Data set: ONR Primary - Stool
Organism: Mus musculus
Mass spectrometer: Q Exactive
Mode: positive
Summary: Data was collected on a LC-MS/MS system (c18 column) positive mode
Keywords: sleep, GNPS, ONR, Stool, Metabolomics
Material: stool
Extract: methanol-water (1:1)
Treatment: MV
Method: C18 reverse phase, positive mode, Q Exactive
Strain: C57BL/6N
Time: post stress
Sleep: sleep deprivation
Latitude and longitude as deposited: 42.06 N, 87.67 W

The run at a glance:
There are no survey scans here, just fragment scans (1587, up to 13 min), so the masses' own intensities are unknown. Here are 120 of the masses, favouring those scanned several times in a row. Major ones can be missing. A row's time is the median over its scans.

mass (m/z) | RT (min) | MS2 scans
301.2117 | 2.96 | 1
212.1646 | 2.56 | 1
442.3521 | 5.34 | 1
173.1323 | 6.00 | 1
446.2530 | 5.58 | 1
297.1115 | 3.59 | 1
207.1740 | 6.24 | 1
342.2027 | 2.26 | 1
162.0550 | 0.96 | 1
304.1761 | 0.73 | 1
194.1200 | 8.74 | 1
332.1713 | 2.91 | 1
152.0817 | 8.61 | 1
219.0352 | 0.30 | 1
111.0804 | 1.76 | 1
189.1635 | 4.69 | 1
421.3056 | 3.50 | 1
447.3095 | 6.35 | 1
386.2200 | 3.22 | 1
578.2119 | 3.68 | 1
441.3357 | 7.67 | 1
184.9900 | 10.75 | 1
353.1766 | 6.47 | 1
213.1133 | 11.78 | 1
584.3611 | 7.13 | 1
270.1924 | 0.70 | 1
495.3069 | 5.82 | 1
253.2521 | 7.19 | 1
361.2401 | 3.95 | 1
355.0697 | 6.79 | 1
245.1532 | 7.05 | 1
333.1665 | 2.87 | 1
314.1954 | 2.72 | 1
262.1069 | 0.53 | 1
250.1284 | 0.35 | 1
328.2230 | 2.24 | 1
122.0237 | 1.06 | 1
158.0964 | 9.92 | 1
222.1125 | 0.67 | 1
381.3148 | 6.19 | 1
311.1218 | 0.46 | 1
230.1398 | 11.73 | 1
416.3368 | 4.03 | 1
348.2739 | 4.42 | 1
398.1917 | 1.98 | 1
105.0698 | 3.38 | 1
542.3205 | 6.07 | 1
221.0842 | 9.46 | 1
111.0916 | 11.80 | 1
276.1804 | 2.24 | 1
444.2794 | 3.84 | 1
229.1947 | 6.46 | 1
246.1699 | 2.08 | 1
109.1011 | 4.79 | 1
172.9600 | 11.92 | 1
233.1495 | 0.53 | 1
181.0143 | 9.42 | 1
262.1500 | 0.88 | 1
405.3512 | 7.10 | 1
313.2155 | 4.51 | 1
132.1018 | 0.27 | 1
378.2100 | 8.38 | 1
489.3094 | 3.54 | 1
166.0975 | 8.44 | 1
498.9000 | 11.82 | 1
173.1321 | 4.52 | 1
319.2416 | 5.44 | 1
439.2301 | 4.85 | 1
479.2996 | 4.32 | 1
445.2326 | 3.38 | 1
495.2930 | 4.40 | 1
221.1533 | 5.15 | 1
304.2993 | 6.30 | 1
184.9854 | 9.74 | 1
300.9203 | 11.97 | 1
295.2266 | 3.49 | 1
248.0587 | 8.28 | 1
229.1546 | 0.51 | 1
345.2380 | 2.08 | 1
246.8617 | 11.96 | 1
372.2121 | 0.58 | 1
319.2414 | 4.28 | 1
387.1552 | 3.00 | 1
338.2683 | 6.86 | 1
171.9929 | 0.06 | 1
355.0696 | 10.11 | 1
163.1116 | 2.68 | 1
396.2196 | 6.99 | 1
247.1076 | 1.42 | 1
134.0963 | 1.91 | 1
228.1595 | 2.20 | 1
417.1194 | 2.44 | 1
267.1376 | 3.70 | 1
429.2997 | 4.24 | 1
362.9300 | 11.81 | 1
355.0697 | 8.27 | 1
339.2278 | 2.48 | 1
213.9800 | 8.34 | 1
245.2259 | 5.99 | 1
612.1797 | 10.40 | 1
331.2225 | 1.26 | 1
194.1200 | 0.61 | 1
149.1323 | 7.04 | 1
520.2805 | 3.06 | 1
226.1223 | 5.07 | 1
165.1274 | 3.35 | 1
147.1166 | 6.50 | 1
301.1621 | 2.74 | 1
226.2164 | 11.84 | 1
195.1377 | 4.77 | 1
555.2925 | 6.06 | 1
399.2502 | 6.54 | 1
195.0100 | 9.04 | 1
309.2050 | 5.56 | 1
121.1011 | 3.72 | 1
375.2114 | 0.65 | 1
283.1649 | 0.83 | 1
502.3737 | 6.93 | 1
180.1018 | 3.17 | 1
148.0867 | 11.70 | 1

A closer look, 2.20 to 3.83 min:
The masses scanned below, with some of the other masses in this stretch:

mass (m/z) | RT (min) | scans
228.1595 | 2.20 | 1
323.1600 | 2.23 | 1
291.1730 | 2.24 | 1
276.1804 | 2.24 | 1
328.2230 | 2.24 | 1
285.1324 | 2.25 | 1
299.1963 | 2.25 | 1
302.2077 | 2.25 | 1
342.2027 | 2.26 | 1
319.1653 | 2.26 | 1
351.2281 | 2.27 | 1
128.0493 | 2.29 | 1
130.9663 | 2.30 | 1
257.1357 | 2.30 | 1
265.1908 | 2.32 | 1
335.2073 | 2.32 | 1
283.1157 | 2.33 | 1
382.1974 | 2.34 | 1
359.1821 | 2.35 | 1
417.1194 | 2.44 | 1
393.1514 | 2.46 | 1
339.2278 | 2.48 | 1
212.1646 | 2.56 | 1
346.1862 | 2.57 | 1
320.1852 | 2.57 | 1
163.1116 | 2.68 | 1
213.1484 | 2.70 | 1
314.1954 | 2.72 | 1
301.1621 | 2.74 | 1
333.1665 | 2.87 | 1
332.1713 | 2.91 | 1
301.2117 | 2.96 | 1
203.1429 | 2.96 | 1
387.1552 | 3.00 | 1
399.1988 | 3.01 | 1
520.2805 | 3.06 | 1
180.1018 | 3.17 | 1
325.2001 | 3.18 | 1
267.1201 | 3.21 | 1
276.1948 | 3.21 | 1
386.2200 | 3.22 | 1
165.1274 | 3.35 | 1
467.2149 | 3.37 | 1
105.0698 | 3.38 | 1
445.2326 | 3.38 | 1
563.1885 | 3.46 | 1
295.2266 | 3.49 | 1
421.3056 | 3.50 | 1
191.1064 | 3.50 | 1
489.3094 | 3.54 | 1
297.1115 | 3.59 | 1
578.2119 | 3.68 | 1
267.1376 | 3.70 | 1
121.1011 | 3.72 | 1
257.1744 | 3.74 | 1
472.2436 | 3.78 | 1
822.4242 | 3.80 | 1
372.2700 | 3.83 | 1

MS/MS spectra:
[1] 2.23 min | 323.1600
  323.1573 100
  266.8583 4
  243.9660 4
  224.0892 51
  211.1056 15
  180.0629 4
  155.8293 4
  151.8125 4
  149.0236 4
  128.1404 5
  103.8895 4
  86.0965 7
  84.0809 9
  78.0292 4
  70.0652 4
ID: Best ion formula, uncertain: C14H24N2NaO5+.
Assigned peaks:
- 323.1573 C14H24N2NaO5+ precursor
- 224.0892 C9H15NNaO4+ (loss of C5H9NO)
- 211.1056 C8H16N2NaO3+
- 180.0629 C7H11NNaO3+
- 149.0236 C8H5O3+
- 86.0965 C5H12N+
- 84.0809 C5H10N+
- 70.0652 C4H8N+

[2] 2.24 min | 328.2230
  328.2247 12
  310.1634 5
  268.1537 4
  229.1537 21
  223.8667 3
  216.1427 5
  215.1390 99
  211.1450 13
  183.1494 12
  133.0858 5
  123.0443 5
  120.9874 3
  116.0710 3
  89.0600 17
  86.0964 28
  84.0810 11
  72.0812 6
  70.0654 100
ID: Ion C16H30N3O4+, likely [M+H]+ of C16H29N3O4; structure open.
Chance of each structure for C16H29N3O4 [M+H]+:
- Ile-Pro-Val, CCC(C)C(N)C(=O)N1CCCC1C(=O)NC(C(=O)O)C(C)C 0.13
- other 0.87
Assigned peaks:
- 328.2247 C16H30N3O4+ precursor
- 268.1537 C14H22NO4+ (loss of C2H8N2)
- 229.1537 C11H21N2O3+ (loss of C5H9NO)
- 215.1390 C10H19N2O3+
- 183.1494 C10H19N2O+
- 123.0443 C7H7O2+
- 86.0964 C5H12N+
- 84.0810 C5H10N+
- 72.0812 C4H10N+
- 70.0654 C4H8N+

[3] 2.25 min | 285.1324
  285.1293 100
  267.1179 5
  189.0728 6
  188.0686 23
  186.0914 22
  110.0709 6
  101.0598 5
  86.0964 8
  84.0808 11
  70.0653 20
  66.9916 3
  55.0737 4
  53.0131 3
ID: Fragments with one fitting formula: 110.0709 C5H8N3+, 101.0598 C5H9O2+, 86.0964 C5H12N+, 84.0808 C5H10N+, 70.0653 C4H8N+, 53.0131 C2HN2+. Often a marker: 110.0709 (histidine immonium), 86.0964 (leucine or isoleucine immonium), 84.0808 (lysine or pipecolate immonium); isomers are possible.

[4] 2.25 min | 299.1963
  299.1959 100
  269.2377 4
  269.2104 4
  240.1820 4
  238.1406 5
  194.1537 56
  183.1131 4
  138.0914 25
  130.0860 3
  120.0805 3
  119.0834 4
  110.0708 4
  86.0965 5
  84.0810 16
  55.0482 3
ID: Best ion formula, uncertain: C15H27N2O4+.
Assigned peaks:
- 299.1959 C15H27N2O4+ precursor
- 194.1537 C12H20NO+
- 183.1131 C9H15N2O2+
- 138.0914 C8H12NO+
- 130.0860 C6H12NO2+
- 120.0805 C8H10N+
- 86.0965 C5H12N+
- 84.0810 C5H10N+

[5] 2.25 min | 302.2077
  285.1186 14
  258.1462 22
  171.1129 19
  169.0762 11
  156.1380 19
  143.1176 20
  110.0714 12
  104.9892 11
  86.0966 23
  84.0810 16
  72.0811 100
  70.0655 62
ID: Ion C14H28N3O4+, likely [M+H]+ of C14H27N3O4; structure open. This scan alone may not settle the call.
Assigned peaks:
- 171.1129 C8H15N2O2+
- 156.1380 C9H18NO+
- 143.1176 C7H15N2O+
- 110.0714 C5H8N3+
- 86.0966 C5H12N+
- 84.0810 C5H10N+
- 72.0811 C4H10N+
- 70.0655 C4H8N+

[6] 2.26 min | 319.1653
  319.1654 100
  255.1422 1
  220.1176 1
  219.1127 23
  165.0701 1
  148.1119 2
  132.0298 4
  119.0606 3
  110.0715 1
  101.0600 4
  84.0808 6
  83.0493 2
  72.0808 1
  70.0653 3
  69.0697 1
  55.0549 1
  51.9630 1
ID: Best ion formula, uncertain: C17H23N2O4+. This scan alone may not settle the call.
Assigned peaks:
- 319.1654 C17H23N2O4+ precursor
- 219.1127 C12H15N2O2+
- 165.0701 C13H9+
- 148.1119 C10H14N+
- 132.0298 C4H6NO4+
- 119.0606 C7H7N2+
- 101.0600 C5H9O2+
- 84.0808 C5H10N+
- 83.0493 C5H7O+
- 72.0808 C4H10N+
- 70.0653 C4H8N+
- 69.0697 C5H9+
- 55.0549 C4H7+

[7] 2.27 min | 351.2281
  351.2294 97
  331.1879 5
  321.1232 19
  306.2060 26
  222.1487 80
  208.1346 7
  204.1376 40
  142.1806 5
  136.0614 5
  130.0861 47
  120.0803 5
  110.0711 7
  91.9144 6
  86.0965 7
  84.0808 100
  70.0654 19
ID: Losses from the precursor: CH3NO to 306.2060. Candidate ion formulas, none certain: C19H31N2O4+ 0.54. The first would be C19H30N2O4 as [M+H]+. If C19H31N2O4+: fragment formulas: 306.2060 C18H28NO3+, 222.1487 C13H20NO2+, 204.1376 C13H18NO+, 130.0861 C6H12NO2+, 120.0803 C8H10N+, 86.0965 C5H12N+, 84.0808 C5H10N+, 70.0654 C4H8N+.

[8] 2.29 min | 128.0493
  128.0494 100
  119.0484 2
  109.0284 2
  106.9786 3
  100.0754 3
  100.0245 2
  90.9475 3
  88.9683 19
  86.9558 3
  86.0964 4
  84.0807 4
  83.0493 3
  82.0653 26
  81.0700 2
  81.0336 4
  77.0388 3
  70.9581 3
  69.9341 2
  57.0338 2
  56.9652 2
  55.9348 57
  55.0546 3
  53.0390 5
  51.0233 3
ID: Composition C9H6N+; not identified further. Another ion of the same compound would help confirm this.

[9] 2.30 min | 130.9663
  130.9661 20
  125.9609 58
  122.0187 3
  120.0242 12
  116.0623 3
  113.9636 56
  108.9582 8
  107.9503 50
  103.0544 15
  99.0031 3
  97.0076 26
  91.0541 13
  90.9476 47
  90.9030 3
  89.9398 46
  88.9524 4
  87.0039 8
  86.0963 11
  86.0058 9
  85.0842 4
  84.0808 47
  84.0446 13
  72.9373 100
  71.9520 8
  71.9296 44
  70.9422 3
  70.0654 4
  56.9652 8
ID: Reads as inorganic or metal-containing ion.

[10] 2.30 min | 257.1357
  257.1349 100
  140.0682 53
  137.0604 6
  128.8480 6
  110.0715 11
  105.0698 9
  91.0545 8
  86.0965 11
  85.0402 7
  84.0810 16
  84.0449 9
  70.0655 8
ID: Fragments with one fitting formula: 105.0698 C8H9+, 91.0545 C7H7+, 86.0965 C5H12N+, 84.0810 C5H10N+, 70.0655 C4H8N+. Often a marker: 91.0545 (benzyl or tropylium), 86.0965 (leucine or isoleucine immonium), 84.0810 (lysine or pipecolate immonium); isomers are possible.

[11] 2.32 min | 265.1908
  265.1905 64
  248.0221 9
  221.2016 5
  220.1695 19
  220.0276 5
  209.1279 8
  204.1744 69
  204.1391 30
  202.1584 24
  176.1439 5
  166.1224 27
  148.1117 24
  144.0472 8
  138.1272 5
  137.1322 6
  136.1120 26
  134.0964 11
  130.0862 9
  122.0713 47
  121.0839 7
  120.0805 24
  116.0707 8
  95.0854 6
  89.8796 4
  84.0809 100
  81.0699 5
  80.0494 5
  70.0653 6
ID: Best ion formula, uncertain: C15H25N2O2+. Class: Carboxylic acids and derivatives.
Assigned peaks:
- 265.1905 C15H25N2O2+ precursor
- 221.2016 C14H25N2+ (loss of CO2)
- 220.1695 C14H22NO+ (loss of CH3NO)
- 209.1279 C11H17N2O2+ (loss of C4H8)
- 204.1744 C14H22N+ (loss of CH3NO2)
- 204.1391 C13H18NO+ (loss of C2H7NO)
- 202.1584 C14H20N+ (loss of CH5NO2)
- 176.1439 C12H18N+ (loss of C3H7NO2)
- 166.1224 C10H16NO+ (loss of C5H9NO)
- 148.1117 C10H14N+
- 138.1272 C9H16N+
- 137.1322 C10H17+
- 136.1120 C9H14N+
- 134.0964 C9H12N+
- 130.0862 C6H12NO2+
- 120.0805 C8H10N+
- 116.0707 C5H10NO2+
- 95.0854 C7H11+
- 84.0809 C5H10N+
- 81.0699 C6H9+
- 80.0494 C5H6N+
- 70.0653 C4H8N+

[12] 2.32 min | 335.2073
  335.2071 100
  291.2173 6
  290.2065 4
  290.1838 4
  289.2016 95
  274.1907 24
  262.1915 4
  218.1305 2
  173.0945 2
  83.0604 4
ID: Losses from the precursor: CH2O2 to 289.2016. Candidate ion formulas, none certain: C17H27N4O3+ 0.84; C16H31O7+ 0.15. The first would be C17H26N4O3 as [M+H]+. If C17H27N4O3+: fragments: 291.2173 C16H27N4O+, 289.2016 C16H25N4O+, 274.1907 C16H24N3O+, 262.1915 C15H24N3O+, 83.0604 C4H7N2+.

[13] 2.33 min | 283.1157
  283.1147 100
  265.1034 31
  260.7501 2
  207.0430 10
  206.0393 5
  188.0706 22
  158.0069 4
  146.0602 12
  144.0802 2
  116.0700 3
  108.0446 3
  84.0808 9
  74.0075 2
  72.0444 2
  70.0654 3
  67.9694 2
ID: Fragments with one fitting formula: 144.0802 C10H10N+, 116.0700 C5H10NO2+, 108.0446 C6H6NO+, 84.0808 C5H10N+, 72.0444 C3H6NO+, 70.0654 C4H8N+. Often a marker: 84.0808 (lysine or pipecolate immonium); isomers are possible.

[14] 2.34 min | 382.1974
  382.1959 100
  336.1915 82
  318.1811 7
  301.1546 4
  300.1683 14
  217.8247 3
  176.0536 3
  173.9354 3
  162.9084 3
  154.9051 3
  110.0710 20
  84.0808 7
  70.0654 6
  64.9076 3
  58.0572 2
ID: Best ion formula, uncertain: C18H28N3O6+. This scan alone may not settle the call.
Chance of each structure for C18H27N3O6 [M+H]+:
- Ser-Leu-Tyr, CC(C)CC(NC(=O)C(N)CO)C(=O)NC(Cc1ccc(O)cc1)C(=O)O 0.16
- Ser-Ile-Tyr, CCC(C)C(NC(=O)C(N)CO)C(=O)NC(Cc1ccc(O)cc1)C(=O)O 0.07
- other 0.77
Assigned peaks:
- 382.1959 C18H28N3O6+ precursor
- 336.1915 C17H26N3O4+ (loss of CH2O2)
- 318.1811 C17H24N3O3+ (loss of CH2O2 + H2O)
- 301.1546 C17H21N2O3+
- 300.1683 C14H24N2O5+•
- 110.0710 C5H8N3+
- 84.0808 C5H10N+
- 70.0654 C4H8N+

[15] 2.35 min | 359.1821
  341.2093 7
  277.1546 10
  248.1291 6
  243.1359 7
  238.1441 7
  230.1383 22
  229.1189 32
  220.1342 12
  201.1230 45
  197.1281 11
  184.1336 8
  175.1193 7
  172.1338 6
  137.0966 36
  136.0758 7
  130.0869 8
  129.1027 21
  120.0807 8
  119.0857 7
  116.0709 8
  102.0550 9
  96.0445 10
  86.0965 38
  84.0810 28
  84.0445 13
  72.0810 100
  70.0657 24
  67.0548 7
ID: Best ion formula, uncertain: C16H27N2O7+. This scan alone may not settle the call.
Assigned peaks:
- 277.1546 C15H21N2O3+
- 238.1441 C13H20NO3+
- 230.1383 C11H20NO4+
- 229.1189 C10H17N2O4+
- 201.1230 C9H17N2O3+
- 197.1281 C10H17N2O2+
- 184.1336 C10H18NO2+
- 172.1338 C9H18NO2+
- 137.0966 C9H13O+
- 136.0758 C8H10NO+
- 130.0869 C6H12NO2+
- 129.1027 C6H13N2O+
- 120.0807 C8H10N+
- 119.0857 C9H11+
- 116.0709 C5H10NO2+
- 102.0550 C4H8NO2+
- 96.0445 C5H6NO+
- 86.0965 C5H12N+
- 84.0810 C5H10N+
- 84.0445 C4H6NO+
- 72.0810 C4H10N+
- 70.0657 C4H8N+
- 67.0548 C5H7+

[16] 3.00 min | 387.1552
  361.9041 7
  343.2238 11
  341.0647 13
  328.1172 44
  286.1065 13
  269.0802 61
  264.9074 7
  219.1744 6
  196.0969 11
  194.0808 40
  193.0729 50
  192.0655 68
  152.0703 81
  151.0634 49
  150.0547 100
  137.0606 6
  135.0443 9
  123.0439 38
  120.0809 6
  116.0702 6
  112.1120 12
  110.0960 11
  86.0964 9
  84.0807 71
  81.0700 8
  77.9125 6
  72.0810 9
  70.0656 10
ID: Tentatively N-Acetyldopamine dimer-3, CC(=O)NCCc1ccc2c(c1)OC(NC(C)=O)C(c1ccc(O)c(O)c1)O2 or a related isomer (C20H22N2O6, [M+H]+). Class: Benzodioxanes.
Chance of each structure for C20H22N2O6 [M+H]+:
- N-Acetyldopamine dimer-3, CC(=O)NCCc1ccc2c(c1)OC(NC(C)=O)C(c1ccc(O)c(O)c1)O2 0.38
- N-Acetyldopamine dimer-1, CC(=O)NCCc1ccc2c(c1)OC(c1ccc(O)c(O)c1)C(NC(C)=O)O2 0.35
- other 0.27
Assigned peaks:
- 328.1172 C18H18NO5+ (loss of C2H5NO)
- 286.1065 C16H16NO4+
- 269.0802 C16H13O4+
- 196.0969 C10H14NO3+
- 194.0808 C10H12NO3+
- 193.0729 C10H11NO3+•
- 192.0655 C10H10NO3+
- 152.0703 C8H10NO2+
- 151.0634 C8H9NO2+•
- 150.0547 C8H8NO2+
- 135.0443 C8H7O2+
- 123.0439 C7H7O2+
- 120.0809 C8H10N+
- 116.0702 C5H10NO2+
- 112.1120 C7H14N+
- 110.0960 C7H12N+
- 86.0964 C5H12N+
- 84.0807 C5H10N+
- 81.0700 C6H9+
- 72.0810 C4H10N+
- 70.0656 C4H8N+

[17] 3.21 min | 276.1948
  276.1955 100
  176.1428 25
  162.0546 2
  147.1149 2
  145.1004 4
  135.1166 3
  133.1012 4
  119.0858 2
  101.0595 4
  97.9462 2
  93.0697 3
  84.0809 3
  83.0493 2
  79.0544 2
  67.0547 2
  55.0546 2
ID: Composition C17H26NO2+; not identified further.
Assigned peaks:
- 276.1955 C17H26NO2+ precursor
- 176.1428 C12H18N+
- 162.0546 C9H8NO2+
- 145.1004 C11H13+
- 135.1166 C10H15+
- 133.1012 C10H13+
- 119.0858 C9H11+
- 101.0595 C5H9O2+
- 93.0697 C7H9+
- 84.0809 C5H10N+
- 83.0493 C5H7O+
- 79.0544 C6H7+
- 67.0547 C5H7+
- 55.0546 C4H7+

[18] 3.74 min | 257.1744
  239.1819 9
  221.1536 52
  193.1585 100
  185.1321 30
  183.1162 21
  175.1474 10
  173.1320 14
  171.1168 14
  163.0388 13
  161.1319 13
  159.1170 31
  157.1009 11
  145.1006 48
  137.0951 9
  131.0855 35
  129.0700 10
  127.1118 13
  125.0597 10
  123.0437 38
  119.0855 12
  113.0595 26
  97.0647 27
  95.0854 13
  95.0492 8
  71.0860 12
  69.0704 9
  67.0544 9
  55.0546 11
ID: Composition C14H25O4+; not identified further.
Assigned peaks:
- 221.1536 C14H21O2+ (loss of 2 H2O)
- 193.1585 C13H21O+ (loss of CH2O2 + H2O)
- 185.1321 C14H17+
- 175.1474 C13H19+
- 173.1320 C13H17+
- 171.1168 C13H15+
- 161.1319 C12H17+
- 159.1170 C12H15+
- 157.1009 C12H13+
- 145.1006 C11H13+
- 137.0951 C9H13O+
- 131.0855 C10H11+
- 129.0700 C10H9+
- 127.1118 C8H15O+
- 125.0597 C7H9O2+
- 123.0437 C7H7O2+
- 119.0855 C9H11+
- 113.0595 C6H9O2+
- 97.0647 C6H9O+
- 95.0854 C7H11+
- 95.0492 C6H7O+
- 71.0860 C5H11+
- 69.0704 C5H9+
- 67.0544 C5H7+
- 55.0546 C4H7+

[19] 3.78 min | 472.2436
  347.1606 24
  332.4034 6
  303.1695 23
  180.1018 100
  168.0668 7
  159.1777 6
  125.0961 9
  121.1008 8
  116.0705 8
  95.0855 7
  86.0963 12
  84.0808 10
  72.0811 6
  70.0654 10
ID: Composition C25H34N3O6+; not identified further. Another ion of the same compound would help confirm this.
Assigned peaks:
- 347.1606 C18H23N2O5+
- 303.1695 C17H23N2O3+
- 180.1018 C10H14NO2+
- 125.0961 C8H13O+
- 121.1008 C9H13+
- 116.0705 C5H10NO2+
- 95.0855 C7H11+
- 86.0963 C5H12N+
- 84.0808 C5H10N+
- 72.0811 C4H10N+
- 70.0654 C4H8N+

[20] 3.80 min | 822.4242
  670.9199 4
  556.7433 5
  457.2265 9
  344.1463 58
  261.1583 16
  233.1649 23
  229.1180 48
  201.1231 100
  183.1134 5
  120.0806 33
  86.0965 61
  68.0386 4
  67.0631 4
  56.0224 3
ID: Ion C38H60N7O13+, likely [M+H]+ of C38H59N7O13; structure open. Class: Polypeptides.
Assigned peaks:
- 261.1583 C13H19N5O+•
- 233.1649 C14H21N2O+
- 229.1180 C10H17N2O4+
- 201.1231 C9H17N2O3+
- 183.1134 C9H15N2O2+
- 120.0806 C8H10N+
- 86.0965 C5H12N+

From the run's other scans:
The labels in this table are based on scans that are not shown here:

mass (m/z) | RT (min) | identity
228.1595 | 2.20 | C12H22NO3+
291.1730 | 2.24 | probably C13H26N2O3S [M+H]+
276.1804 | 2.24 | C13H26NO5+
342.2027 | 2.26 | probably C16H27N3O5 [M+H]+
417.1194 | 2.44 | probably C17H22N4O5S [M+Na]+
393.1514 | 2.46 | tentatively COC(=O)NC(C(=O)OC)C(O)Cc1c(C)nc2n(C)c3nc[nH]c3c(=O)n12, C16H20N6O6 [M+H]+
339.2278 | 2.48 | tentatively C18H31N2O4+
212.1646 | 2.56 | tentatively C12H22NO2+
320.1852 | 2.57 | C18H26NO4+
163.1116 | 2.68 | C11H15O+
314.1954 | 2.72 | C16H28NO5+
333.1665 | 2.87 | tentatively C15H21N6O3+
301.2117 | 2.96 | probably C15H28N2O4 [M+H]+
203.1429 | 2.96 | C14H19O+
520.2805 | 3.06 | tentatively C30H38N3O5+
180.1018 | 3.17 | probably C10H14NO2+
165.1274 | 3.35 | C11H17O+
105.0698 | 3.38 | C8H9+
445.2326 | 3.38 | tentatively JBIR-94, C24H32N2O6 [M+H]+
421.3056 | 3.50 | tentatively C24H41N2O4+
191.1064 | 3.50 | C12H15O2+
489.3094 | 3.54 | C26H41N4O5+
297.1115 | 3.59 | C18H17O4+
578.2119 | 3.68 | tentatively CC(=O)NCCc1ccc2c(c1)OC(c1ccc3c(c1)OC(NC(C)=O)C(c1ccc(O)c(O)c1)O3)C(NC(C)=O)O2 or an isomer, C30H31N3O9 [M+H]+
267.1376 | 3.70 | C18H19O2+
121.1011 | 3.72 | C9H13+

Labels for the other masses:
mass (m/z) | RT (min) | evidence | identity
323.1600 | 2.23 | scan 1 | tentatively C14H24N2NaO5+
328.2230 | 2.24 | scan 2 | probably C16H29N3O4 [M+H]+
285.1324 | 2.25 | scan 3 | not assigned
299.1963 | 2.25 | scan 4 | tentatively C15H27N2O4+
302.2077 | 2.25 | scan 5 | probably C14H27N3O4 [M+H]+
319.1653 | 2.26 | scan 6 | tentatively C17H23N2O4+
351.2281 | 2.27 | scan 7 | not assigned
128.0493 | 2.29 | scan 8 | probably C9H6N+
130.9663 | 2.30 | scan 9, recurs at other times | probably an inorganic or metal-containing ion (perhaps background, or a peak's tail)
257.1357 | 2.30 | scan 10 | not assigned
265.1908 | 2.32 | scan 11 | tentatively C15H25N2O2+
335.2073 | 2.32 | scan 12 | not assigned
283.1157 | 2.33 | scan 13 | not assigned
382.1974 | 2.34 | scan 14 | tentatively C18H28N3O6+
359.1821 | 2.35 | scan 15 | tentatively C16H27N2O7+
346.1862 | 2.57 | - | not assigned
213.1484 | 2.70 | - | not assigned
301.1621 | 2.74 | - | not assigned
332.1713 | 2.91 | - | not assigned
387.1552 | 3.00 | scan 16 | tentatively N-Acetyldopamine dimer-3 or an isomer, C20H22N2O6 [M+H]+
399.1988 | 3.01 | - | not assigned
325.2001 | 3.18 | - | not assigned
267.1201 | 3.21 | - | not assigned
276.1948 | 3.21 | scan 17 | C17H26NO2+
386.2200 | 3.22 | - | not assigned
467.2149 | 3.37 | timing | probably [M+Na]+ of the molecule that gives 445.2326 (tentatively JBIR-94)
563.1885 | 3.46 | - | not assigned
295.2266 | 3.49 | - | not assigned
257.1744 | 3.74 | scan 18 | C14H25O4+
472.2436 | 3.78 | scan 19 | probably C25H34N3O6+
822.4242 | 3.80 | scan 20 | probably C38H59N7O13 [M+H]+
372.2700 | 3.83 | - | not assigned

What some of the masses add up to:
- At 3.38 min, 2 masses probably come from one molecule, tentatively JBIR-94 (C24H32N2O6): 445.2326 [M+H]+ and 467.2149 [M+Na]+.